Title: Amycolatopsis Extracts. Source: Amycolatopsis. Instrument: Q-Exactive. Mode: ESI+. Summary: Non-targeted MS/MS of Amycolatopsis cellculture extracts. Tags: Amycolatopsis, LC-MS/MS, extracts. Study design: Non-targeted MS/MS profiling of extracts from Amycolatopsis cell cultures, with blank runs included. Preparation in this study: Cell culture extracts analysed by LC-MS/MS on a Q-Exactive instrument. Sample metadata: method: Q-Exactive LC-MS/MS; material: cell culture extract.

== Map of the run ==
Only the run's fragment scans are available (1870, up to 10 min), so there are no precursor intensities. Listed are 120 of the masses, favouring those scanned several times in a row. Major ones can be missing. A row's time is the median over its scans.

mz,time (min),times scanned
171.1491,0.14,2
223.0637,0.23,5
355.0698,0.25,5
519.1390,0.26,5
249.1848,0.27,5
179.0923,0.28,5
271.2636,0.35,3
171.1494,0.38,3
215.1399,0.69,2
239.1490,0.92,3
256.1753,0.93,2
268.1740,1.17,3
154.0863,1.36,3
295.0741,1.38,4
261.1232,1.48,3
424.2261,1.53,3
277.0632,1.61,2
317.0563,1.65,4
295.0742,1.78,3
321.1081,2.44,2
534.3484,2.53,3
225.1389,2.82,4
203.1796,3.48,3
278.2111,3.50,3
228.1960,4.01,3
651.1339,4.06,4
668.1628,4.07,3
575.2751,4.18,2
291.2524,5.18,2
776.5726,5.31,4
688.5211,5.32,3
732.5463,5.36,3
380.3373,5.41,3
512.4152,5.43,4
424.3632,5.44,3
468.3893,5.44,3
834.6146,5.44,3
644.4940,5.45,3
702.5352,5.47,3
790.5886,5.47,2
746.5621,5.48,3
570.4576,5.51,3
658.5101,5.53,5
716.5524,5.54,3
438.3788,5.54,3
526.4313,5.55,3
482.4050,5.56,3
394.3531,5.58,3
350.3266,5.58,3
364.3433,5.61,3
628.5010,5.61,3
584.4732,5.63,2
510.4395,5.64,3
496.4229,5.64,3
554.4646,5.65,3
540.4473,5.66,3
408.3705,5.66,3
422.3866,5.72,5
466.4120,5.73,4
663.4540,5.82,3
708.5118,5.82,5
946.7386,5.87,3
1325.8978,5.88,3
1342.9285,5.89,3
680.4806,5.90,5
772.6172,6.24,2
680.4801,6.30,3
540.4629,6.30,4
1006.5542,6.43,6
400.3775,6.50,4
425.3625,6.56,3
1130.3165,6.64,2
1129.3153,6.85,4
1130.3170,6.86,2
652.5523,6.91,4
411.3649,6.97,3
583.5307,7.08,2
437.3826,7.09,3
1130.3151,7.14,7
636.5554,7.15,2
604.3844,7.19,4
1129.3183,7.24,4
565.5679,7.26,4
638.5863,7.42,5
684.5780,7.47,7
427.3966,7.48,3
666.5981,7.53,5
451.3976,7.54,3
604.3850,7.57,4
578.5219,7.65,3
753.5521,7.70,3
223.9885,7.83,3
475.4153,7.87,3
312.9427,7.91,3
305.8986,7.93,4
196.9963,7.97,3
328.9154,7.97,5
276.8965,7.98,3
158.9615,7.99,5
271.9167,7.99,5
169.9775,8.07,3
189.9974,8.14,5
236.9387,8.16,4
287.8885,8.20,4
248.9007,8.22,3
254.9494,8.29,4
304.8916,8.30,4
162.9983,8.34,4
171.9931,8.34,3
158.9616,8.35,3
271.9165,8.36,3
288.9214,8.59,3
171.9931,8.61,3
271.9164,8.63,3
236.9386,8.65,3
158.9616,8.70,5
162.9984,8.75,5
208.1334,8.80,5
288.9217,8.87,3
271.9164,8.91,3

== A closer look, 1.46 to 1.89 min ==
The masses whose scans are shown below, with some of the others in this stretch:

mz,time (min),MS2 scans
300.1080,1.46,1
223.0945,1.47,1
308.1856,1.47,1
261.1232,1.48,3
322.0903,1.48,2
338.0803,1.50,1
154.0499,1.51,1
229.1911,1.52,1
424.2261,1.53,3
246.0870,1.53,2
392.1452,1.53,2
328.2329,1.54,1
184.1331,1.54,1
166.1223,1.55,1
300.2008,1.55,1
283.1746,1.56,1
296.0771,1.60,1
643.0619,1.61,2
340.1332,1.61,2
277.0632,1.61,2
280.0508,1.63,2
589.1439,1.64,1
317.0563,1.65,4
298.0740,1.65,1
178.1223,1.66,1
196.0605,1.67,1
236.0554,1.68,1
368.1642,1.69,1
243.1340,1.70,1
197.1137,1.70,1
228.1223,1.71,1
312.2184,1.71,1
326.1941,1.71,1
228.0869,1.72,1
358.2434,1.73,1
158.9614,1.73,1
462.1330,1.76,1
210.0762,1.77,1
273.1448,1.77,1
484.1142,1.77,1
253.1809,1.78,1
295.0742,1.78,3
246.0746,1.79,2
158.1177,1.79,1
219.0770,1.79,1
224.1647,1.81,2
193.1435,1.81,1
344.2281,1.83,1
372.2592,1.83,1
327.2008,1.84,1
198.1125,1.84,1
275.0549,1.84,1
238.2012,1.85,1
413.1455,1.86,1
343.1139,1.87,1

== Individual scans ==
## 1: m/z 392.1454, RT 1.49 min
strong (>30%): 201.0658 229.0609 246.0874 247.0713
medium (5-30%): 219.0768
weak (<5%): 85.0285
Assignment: Likely formula C18H21N3O7 ([M+H]+, ion C18H22N3O7+). Class: Pyridines and derivatives.
Peak assignments: 85.0285 C4H5O2+; 201.0658 C11H9N2O2+; 219.0768 C11H11N2O3+; 229.0609 C12H9N2O3+; 246.0874 C12H12N3O3+; 247.0713 C12H11N2O4+

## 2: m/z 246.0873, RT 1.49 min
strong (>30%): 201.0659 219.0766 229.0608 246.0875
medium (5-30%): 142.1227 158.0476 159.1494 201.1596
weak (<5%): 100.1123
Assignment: Level 2: Dipyrimicin B | C12H11N3O3 | [M+H]+ | n1c(C(N)=O)cc(OC)c(O)c1-c1ccccn1. Belongs to Organoheterocyclic compounds > Pyridines and derivatives.
Peak assignments: 158.0476 C9H6N2O+•; 201.0659 C11H9N2O2+ (CH3NO lost); 219.0766 C11H11N2O3+ (HCN lost); 229.0608 C12H9N2O3+ (NH3 lost); 246.0875 precursor

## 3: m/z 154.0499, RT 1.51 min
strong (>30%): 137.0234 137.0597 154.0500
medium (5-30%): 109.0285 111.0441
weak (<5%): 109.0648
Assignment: The ion is C7H8NO3+. Class: Benzene and substituted derivatives.
Peak assignments: 109.0285 C6H5O2+ (CH3NO lost); 111.0441 C6H7O2+ (HNCO lost); 137.0234 C7H5O3+ (NH3 lost); 154.0500 precursor

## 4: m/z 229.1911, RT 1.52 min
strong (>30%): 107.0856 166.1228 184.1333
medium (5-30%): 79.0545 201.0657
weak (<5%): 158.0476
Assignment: Neutral losses: C2H7N to 184.1333. Tentative formulas, best first: C12H25N2O2+ 0.76. Top candidate: [M+H]+ of C12H24N2O2. Under C12H25N2O2+: assigned ions: 184.1333 C10H18NO2+, 166.1228 C10H16NO+, 107.0856 C8H11+, 79.0545 C6H7+. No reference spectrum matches.

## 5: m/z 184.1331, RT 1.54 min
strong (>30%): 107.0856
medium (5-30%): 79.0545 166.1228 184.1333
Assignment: The ion is C10H18NO2+.
Peak assignments: 79.0545 C6H7+; 107.0856 C8H11+ (C2H7NO2 lost); 166.1228 C10H16NO+ (H2O lost); 184.1333 precursor

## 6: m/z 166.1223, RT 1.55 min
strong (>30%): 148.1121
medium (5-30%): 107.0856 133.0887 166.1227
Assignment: The ion is C10H16NO+.
Peak assignments: 107.0856 C8H11+ (C2H5NO lost); 148.1121 C10H14N+ (H2O lost); 166.1227 precursor

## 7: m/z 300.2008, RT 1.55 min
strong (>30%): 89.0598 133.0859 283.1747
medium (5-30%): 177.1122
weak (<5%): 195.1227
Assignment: C12H26O7, seen as [M+NH4]+; assigned to Hexaethylene glycol, OCCOCCOCCOCCOCCOCCO. Class: Organooxygen compounds.
Structure candidates for C12H26O7 [M+NH4]+, most likely first: Hexaethylene glycol, OCCOCCOCCOCCOCCOCCO (0.95); something else (0.05)
Peak assignments: 89.0598 C4H9O2+ (piece *CCOCCO); 133.0859 C6H13O3+ (piece *CCOCCOCCO); 195.1227 C8H19O5+ (piece *OCCOCCOCCOCCO); 283.1747 C12H27O7+ (NH3 lost)

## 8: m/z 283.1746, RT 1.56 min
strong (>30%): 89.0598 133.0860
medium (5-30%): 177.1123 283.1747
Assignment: Comes out with scan 7, and the two masses fit one molecule, C12H26O7, as [M+NH4]+ there and [M+H]+ here. Level 2: Hexaethylene glycol | C12H26O7 | [M+H]+ | C(COCCOCCO)OCCOCCOCCO.
Peak assignments: 89.0598 C4H9O2+ (piece *CCOCCO); 133.0860 C6H13O3+ (piece *CCOCCOCCO); 177.1123 C8H17O4+ (piece *CCOCCOCCOCCO); 283.1747 precursor

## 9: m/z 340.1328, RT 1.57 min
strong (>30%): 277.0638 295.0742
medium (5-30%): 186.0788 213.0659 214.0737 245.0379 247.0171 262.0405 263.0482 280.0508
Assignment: Best ion formula, uncertain: C15H22N3O4S+.
Peak assignments: 213.0659 C12H9N2O2+; 214.0737 C12H10N2O2+•; 245.0379 C12H9N2O2S+; 262.0405 C12H10N2O3S+•; 263.0482 C12H11N2O3S+; 277.0638 C13H13N2O3S+; 280.0508 C12H12N2O4S+•; 295.0742 C13H15N2O4S+ (C2H7N lost)

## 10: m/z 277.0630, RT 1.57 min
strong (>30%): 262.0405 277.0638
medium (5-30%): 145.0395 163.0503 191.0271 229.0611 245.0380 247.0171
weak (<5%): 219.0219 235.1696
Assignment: Reads as metal adduct ion.

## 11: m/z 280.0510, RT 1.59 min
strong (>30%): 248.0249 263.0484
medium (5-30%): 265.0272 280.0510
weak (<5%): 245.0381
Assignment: Neutral losses: CH4O to 248.0249. Formula: undetermined. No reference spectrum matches.

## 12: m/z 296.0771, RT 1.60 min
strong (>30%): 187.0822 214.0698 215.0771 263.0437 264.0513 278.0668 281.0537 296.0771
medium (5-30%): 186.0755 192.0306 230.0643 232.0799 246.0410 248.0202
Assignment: Neutral losses: H2O to 278.0668, CH4O to 264.0513. Tentative formulas, best first: C14H18NO2S2+ 0.34. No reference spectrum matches.

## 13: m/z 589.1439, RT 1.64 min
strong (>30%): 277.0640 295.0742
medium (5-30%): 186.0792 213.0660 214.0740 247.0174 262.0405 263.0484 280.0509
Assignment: Possibly a dimer of the ion at 295.0742. Tentative formulas, best first: C28H26N2NaO11+ 0.10. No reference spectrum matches.

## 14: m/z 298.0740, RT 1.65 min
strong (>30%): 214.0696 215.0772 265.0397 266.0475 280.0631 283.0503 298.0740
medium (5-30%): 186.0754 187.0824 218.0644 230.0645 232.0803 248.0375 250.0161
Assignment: Neutral losses: H2O to 280.0631, CH4O to 266.0475. Tentative formulas, best first: C13H16NO5S+ 0.51; C7H17NNaO10+ 0.42. Top candidate: [M+H]+ of C13H15NO5S. Under C13H16NO5S+: assigned ions: 280.0631 C13H14NO4S+, 266.0475 C12H12NO4S+, 250.0161 C11H8NO4S+, 248.0375 C12H10NO3S+, 218.0644 C12H12NOS+, 186.0754 C8H12NO4+. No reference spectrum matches.

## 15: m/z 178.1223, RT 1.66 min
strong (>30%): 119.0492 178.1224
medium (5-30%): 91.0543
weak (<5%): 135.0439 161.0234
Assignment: The ion is C11H16NO+.
Structure candidates for C11H16NO [M]+, most likely first: [(E)-2-(4-hydroxyphenyl)ethenyl]-trimethylazanium, C[N+](C)(C)C=Cc1ccc(O)cc1 (0.12); trimethyl(phenacyl)azanium, C[N+](C)(C)CC(=O)c1ccccc1 (0.10); trimethyl-(4-methylbenzoyl)azanium, Cc1ccc(C(=O)[N+](C)(C)C)cc1 (0.06); (2-formylphenyl)methyl-trimethylazanium, C[N+](C)(C)Cc1ccccc1C=O (0.05); something else (0.67)
Peak assignments: 91.0543 C7H7+ (C4H9NO lost); 119.0492 C8H7O+ (C3H9N lost); 178.1224 precursor

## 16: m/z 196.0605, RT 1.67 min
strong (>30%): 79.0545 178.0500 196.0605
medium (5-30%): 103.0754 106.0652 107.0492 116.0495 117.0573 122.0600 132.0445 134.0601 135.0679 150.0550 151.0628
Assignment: The ion is C9H10NO4+.
Peak assignments: 79.0545 C6H7+; 106.0652 C7H8N+ (C2H2O4 lost); 107.0492 C7H7O+ (C2H3NO3 lost); 116.0495 C8H6N+ (CH4O4 lost); 117.0573 C8H7N+•; 122.0600 C7H8NO+ (C2H2O3 lost); 132.0445 C8H6NO+ (CH2O2 + H2O lost); 134.0601 C8H8NO+ (CH2O3 lost); 135.0679 C8H9NO+•; 150.0550 C8H8NO2+ (CH2O2 lost); 178.0500 C9H8NO3+ (H2O lost); 196.0605 precursor

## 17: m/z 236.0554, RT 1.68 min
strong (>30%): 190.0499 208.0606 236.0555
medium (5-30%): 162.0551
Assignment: Likely formula C11H9NO5 ([M+H]+, ion C11H10NO5+). Class: Quinolines and derivatives.
Peak assignments: 162.0551 C9H8NO2+ (C2H2O3 lost); 190.0499 C10H8NO3+ (CH2O2 lost); 208.0606 C10H10NO4+ (CO lost); 236.0555 precursor

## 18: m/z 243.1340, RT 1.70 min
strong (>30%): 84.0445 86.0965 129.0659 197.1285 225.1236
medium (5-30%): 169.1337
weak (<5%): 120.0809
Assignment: Likely formula C11H18N2O4 ([M+H]+, ion C11H19N2O4+). Class: Carboxylic acids and derivatives.
Structure candidates for C11H18N2O4 [M+H]+, most likely first: 3-(5-butan-2-yl-3,6-dioxopiperazin-2-yl)propanoic acid, CCC(C)C1NC(=O)C(CCC(=O)O)NC1=O (0.07); PyroglutamylIsoleucine, CCC(C)C(NC(=O)C1CCC(=O)N1)C(=O)O (0.06); Pyroglutamylleucine, CC(C)CC(NC(=O)C1CCC(=O)N1)C(=O)O (0.05); something else (0.82)
Peak assignments: 84.0445 C4H6NO+; 86.0965 C5H12N+; 120.0809 C8H10N+; 129.0659 C5H9N2O2+; 169.1337 C9H17N2O+ (C2H2O3 lost); 197.1285 C10H17N2O2+ (CH2O2 lost); 225.1236 C11H17N2O3+ (H2O lost)

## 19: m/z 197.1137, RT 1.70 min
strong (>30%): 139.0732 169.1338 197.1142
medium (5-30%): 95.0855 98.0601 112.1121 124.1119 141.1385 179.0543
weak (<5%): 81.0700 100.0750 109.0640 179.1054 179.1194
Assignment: Formula: undetermined. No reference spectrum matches.

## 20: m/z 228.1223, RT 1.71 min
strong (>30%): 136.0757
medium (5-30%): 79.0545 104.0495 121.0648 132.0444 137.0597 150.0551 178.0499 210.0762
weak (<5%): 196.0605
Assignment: Best ion formula, uncertain: C11H18NO4+.
Peak assignments: 79.0545 C6H7+; 104.0495 C7H6N+; 121.0648 C8H9O+; 132.0444 C8H6NO+; 136.0757 C8H10NO+ (C3H8O3 lost); 137.0597 C8H9O2+ (C3H9NO2 lost); 150.0551 C8H8NO2+

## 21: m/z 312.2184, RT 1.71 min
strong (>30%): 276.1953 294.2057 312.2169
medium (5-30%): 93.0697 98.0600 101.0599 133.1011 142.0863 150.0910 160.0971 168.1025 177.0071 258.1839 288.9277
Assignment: Best ion formula, uncertain: C17H30NO4+.
Peak assignments: 93.0697 C7H9+; 98.0600 C5H8NO+; 101.0599 C5H9O2+; 133.1011 C10H13+; 142.0863 C7H12NO2+; 150.0910 C9H12NO+; 160.0971 C7H14NO3+; 168.1025 C9H14NO2+; 258.1839 C17H24NO+ (3 H2O lost); 276.1953 C17H26NO2+ (2 H2O lost); 294.2057 C17H28NO3+ (H2O lost); 312.2169 precursor

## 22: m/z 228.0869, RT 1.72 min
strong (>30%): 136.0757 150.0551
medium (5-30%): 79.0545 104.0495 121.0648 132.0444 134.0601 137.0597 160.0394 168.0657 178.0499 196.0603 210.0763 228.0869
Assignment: The ion is C10H14NO5+.
Peak assignments: 79.0545 C6H7+; 104.0495 C7H6N+; 121.0648 C8H9O+; 132.0444 C8H6NO+; 134.0601 C8H8NO+ (C2H6O4 lost); 136.0757 C8H10NO+ (C2H4O4 lost); 137.0597 C8H9O2+ (C2H5NO3 lost); 150.0551 C8H8NO2+ (C2H6O3 lost); 160.0394 C9H6NO2+; 168.0657 C8H10NO3+ (C2H4O2 lost); 178.0499 C9H8NO3+; 196.0603 C9H10NO4+ (CH4O lost); 210.0763 C10H12NO4+ (H2O lost); 228.0869 precursor

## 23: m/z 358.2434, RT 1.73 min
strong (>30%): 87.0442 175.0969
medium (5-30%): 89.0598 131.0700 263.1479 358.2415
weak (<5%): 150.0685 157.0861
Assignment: Small ions: 89.0598 C4H9O2+, 87.0442 C4H7O2+. Formula: undetermined. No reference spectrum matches.

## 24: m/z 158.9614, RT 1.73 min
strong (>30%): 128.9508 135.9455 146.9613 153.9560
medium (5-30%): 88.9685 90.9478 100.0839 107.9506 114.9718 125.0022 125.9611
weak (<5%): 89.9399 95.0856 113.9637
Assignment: Reads as salt cluster ion.

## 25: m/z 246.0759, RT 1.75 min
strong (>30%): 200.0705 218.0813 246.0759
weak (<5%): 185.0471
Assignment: Likely formula C13H11NO4 ([M+H]+, ion C13H12NO4+).
Peak assignments: 200.0705 C12H10NO2+ (CH2O2 lost); 218.0813 C12H12NO3+ (CO lost); 246.0759 precursor

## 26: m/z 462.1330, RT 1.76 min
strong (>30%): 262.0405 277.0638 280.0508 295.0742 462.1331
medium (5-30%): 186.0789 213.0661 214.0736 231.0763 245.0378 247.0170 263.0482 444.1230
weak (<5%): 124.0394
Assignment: Likely formula C21H23N3O7S ([M+H]+, ion C21H24N3O7S+). Class: Pyridines and derivatives.
Peak assignments: 124.0394 C6H6NO2+; 186.0789 C11H10N2O+•; 213.0661 C12H9N2O2+; 231.0763 C12H11N2O3+; 262.0405 C12H10N2O3S+•; 277.0638 C13H13N2O3S+; 295.0742 C13H15N2O4S+; 444.1230 C21H22N3O6S+ (H2O lost); 462.1331 precursor

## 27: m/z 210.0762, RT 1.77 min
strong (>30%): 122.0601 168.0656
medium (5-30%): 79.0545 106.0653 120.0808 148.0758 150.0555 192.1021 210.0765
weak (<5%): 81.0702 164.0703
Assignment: The ion is C10H12NO4+.
Peak assignments: 79.0545 C6H7+; 81.0702 C6H9+; 106.0653 C7H8N+; 120.0808 C8H10N+ (C2H2O4 lost); 122.0601 C7H8NO+ (C3H4O3 lost); 148.0758 C9H10NO+ (CH2O3 lost); 150.0555 C8H8NO2+ (C2H4O2 lost); 164.0703 C9H10NO2+ (CH2O2 lost); 168.0656 C8H10NO3+ (C2H2O lost); 210.0765 precursor

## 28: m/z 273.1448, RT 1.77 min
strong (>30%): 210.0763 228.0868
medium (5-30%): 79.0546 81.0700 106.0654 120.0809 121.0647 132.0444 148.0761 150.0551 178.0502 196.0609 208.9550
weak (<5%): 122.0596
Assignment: Neutral losses: C2H7N to 228.0868. Small ions: 120.0809 C8H10N+, 106.0654 C7H8N+, 81.0700 C6H9+, 79.0546 C6H7+. Formula: undetermined. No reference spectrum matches.

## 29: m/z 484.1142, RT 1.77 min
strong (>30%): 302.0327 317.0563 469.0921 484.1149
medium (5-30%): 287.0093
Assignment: Appears at about the same time as scan 26, and the two masses fit one molecule, C21H23N3O7S, as [M+H]+ there and [M+Na]+ here. So this ion is probably C21H23N3NaO7S+.
Peak assignments: 469.0921 C20H20N3NaO7S+•; 484.1149 precursor

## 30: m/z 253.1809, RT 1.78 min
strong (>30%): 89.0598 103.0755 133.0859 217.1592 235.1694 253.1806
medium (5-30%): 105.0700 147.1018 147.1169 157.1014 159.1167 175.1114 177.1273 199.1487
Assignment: Likely formula C15H24O3 ([M+H]+, ion C15H25O3+).
Peak assignments: 103.0755 C5H11O2+; 105.0700 C8H9+; 147.1018 C7H15O3+; 147.1169 C11H15+; 157.1014 C12H13+; 159.1167 C12H15+; 175.1114 C12H15O+; 177.1273 C12H17O+ (C3H8O2 lost); 199.1487 C15H19+ (3 H2O lost); 217.1592 C15H21O+ (2 H2O lost); 235.1694 C15H23O2+ (H2O lost); 253.1806 precursor

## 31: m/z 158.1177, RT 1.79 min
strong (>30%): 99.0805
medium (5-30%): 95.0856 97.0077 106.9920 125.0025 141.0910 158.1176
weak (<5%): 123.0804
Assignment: The ion is C8H16NO2+.
Peak assignments: 95.0856 C7H11+ (CH5NO2 lost); 99.0805 C6H11O+ (C2H5NO lost); 123.0804 C8H11O+ (H2O + NH3 lost); 141.0910 C8H13O2+ (NH3 lost); 158.1176 precursor

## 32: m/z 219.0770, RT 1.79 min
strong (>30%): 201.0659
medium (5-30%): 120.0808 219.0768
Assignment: The ion is C11H11N2O3+.
Peak assignments: 120.0808 C8H10N+ (C3HNO3 lost); 201.0659 C11H9N2O2+ (H2O lost); 219.0768 precursor

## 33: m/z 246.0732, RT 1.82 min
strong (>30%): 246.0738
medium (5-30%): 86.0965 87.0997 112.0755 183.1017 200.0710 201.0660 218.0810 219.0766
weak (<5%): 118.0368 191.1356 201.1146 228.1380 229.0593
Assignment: Small ions: 86.0965 C5H12N+. Often a marker: 86.0965 (leucine or isoleucine immonium); isomers are possible. Formula: undetermined. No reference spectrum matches.

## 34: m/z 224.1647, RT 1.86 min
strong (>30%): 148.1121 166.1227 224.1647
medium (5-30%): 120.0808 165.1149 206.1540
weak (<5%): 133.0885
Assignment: Likely formula C13H21NO2 ([M+H]+, ion C13H22NO2+). Class: Benzene and substituted derivatives.
Structure candidates for C13H21NO2 [M+H]+, most likely first: 2-[N-(1-hydroxypropan-2-yl)-4-methylanilino]propan-1-ol, Cc1ccc(N(C(C)CO)C(C)CO)cc1 (0.08); 2-[N-(1-hydroxypropan-2-yl)-3-methylanilino]propan-1-ol, Cc1cccc(N(C(C)CO)C(C)CO)c1 (0.03); something else (0.89)
Peak assignments: 120.0808 C8H10N+; 148.1121 C10H14N+ (C3H8O2 lost); 166.1227 C10H16NO+ (C3H6O lost); 206.1540 C13H20NO+ (H2O lost); 224.1647 precursor

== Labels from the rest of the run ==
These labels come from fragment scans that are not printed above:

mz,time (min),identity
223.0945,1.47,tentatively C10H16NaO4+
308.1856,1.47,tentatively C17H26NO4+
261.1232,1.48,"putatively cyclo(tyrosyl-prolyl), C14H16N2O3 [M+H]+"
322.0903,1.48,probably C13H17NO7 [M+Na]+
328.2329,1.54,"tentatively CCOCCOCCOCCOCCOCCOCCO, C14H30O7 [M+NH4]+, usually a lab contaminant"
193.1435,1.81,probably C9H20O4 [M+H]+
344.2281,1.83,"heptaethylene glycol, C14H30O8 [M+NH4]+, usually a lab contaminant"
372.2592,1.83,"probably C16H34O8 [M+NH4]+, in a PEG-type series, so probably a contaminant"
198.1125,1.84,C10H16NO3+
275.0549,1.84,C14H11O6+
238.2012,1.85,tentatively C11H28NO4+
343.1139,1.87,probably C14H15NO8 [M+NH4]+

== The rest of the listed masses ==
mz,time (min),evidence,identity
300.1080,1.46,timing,probably [M+H]+ of the molecule that gives 322.0903 (C13H17NO7)
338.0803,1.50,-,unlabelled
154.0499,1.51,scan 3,C7H8NO3+
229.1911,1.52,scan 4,unlabelled
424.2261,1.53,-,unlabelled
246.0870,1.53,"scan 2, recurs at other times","putatively Dipyrimicin B, C12H11N3O3 [M+H]+ (perhaps background, or a peak's tail)"
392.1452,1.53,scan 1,probably C18H21N3O7 [M+H]+
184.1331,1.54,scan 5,C10H18NO2+
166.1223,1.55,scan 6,C10H16NO+
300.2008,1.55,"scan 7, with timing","probably [M+NH4]+ of the molecule that gives 283.1746 (putatively Hexaethylene glycol), usually a lab contaminant"
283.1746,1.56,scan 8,"putatively Hexaethylene glycol, C12H26O7 [M+H]+, usually a lab contaminant"
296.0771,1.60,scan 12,unlabelled
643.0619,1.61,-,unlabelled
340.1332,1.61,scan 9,tentatively C15H22N3O4S+
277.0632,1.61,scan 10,probably a metal adduct ion
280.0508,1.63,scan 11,unlabelled
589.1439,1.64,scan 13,unlabelled
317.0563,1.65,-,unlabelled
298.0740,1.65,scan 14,unlabelled
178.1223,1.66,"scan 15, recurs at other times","C11H16NO+ (perhaps background, or a peak's tail)"
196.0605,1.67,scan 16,C9H10NO4+
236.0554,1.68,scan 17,probably C11H9NO5 [M+H]+
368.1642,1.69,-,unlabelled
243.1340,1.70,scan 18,probably C11H18N2O4 [M+H]+
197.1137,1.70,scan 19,unlabelled
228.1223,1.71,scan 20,tentatively C11H18NO4+
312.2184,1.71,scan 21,tentatively C17H30NO4+
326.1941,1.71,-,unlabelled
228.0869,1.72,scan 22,C10H14NO5+
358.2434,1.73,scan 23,unlabelled
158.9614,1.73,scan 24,probably a salt cluster ion
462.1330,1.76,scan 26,probably C21H23N3O7S [M+H]+
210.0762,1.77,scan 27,C10H12NO4+
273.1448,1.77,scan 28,unlabelled
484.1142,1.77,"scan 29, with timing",probably [M+Na]+ of the molecule that gives 462.1330 (C21H23N3O7S)
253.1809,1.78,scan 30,probably C15H24O3 [M+H]+
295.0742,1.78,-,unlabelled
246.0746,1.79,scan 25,probably C13H11NO4 [M+H]+
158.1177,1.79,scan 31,C8H16NO2+
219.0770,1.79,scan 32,C11H11N2O3+
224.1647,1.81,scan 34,probably C13H21NO2 [M+H]+
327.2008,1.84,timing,"probably [M+H]+ of the molecule that gives 344.2281 (heptaethylene glycol), usually a lab contaminant"
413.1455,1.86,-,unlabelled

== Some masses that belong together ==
- At 1.48 min, 2 masses probably come from one molecule, C13H17NO7: 322.0903 [M+Na]+ and 300.1080 [M+H]+.
- At 1.56 min, 2 masses probably come from one molecule, putatively Hexaethylene glycol (C12H26O7), usually a lab contaminant: 283.1746 [M+H]+ and 300.2008 [M+NH4]+.
- At 1.76 min, 2 masses probably come from one molecule, C21H23N3O7S: 462.1330 [M+H]+ and 484.1142 [M+Na]+.
- At 1.83 min, 2 masses probably come from one molecule, heptaethylene glycol (C14H30O8), usually a lab contaminant: 344.2281 [M+NH4]+ and 327.2008 [M+H]+.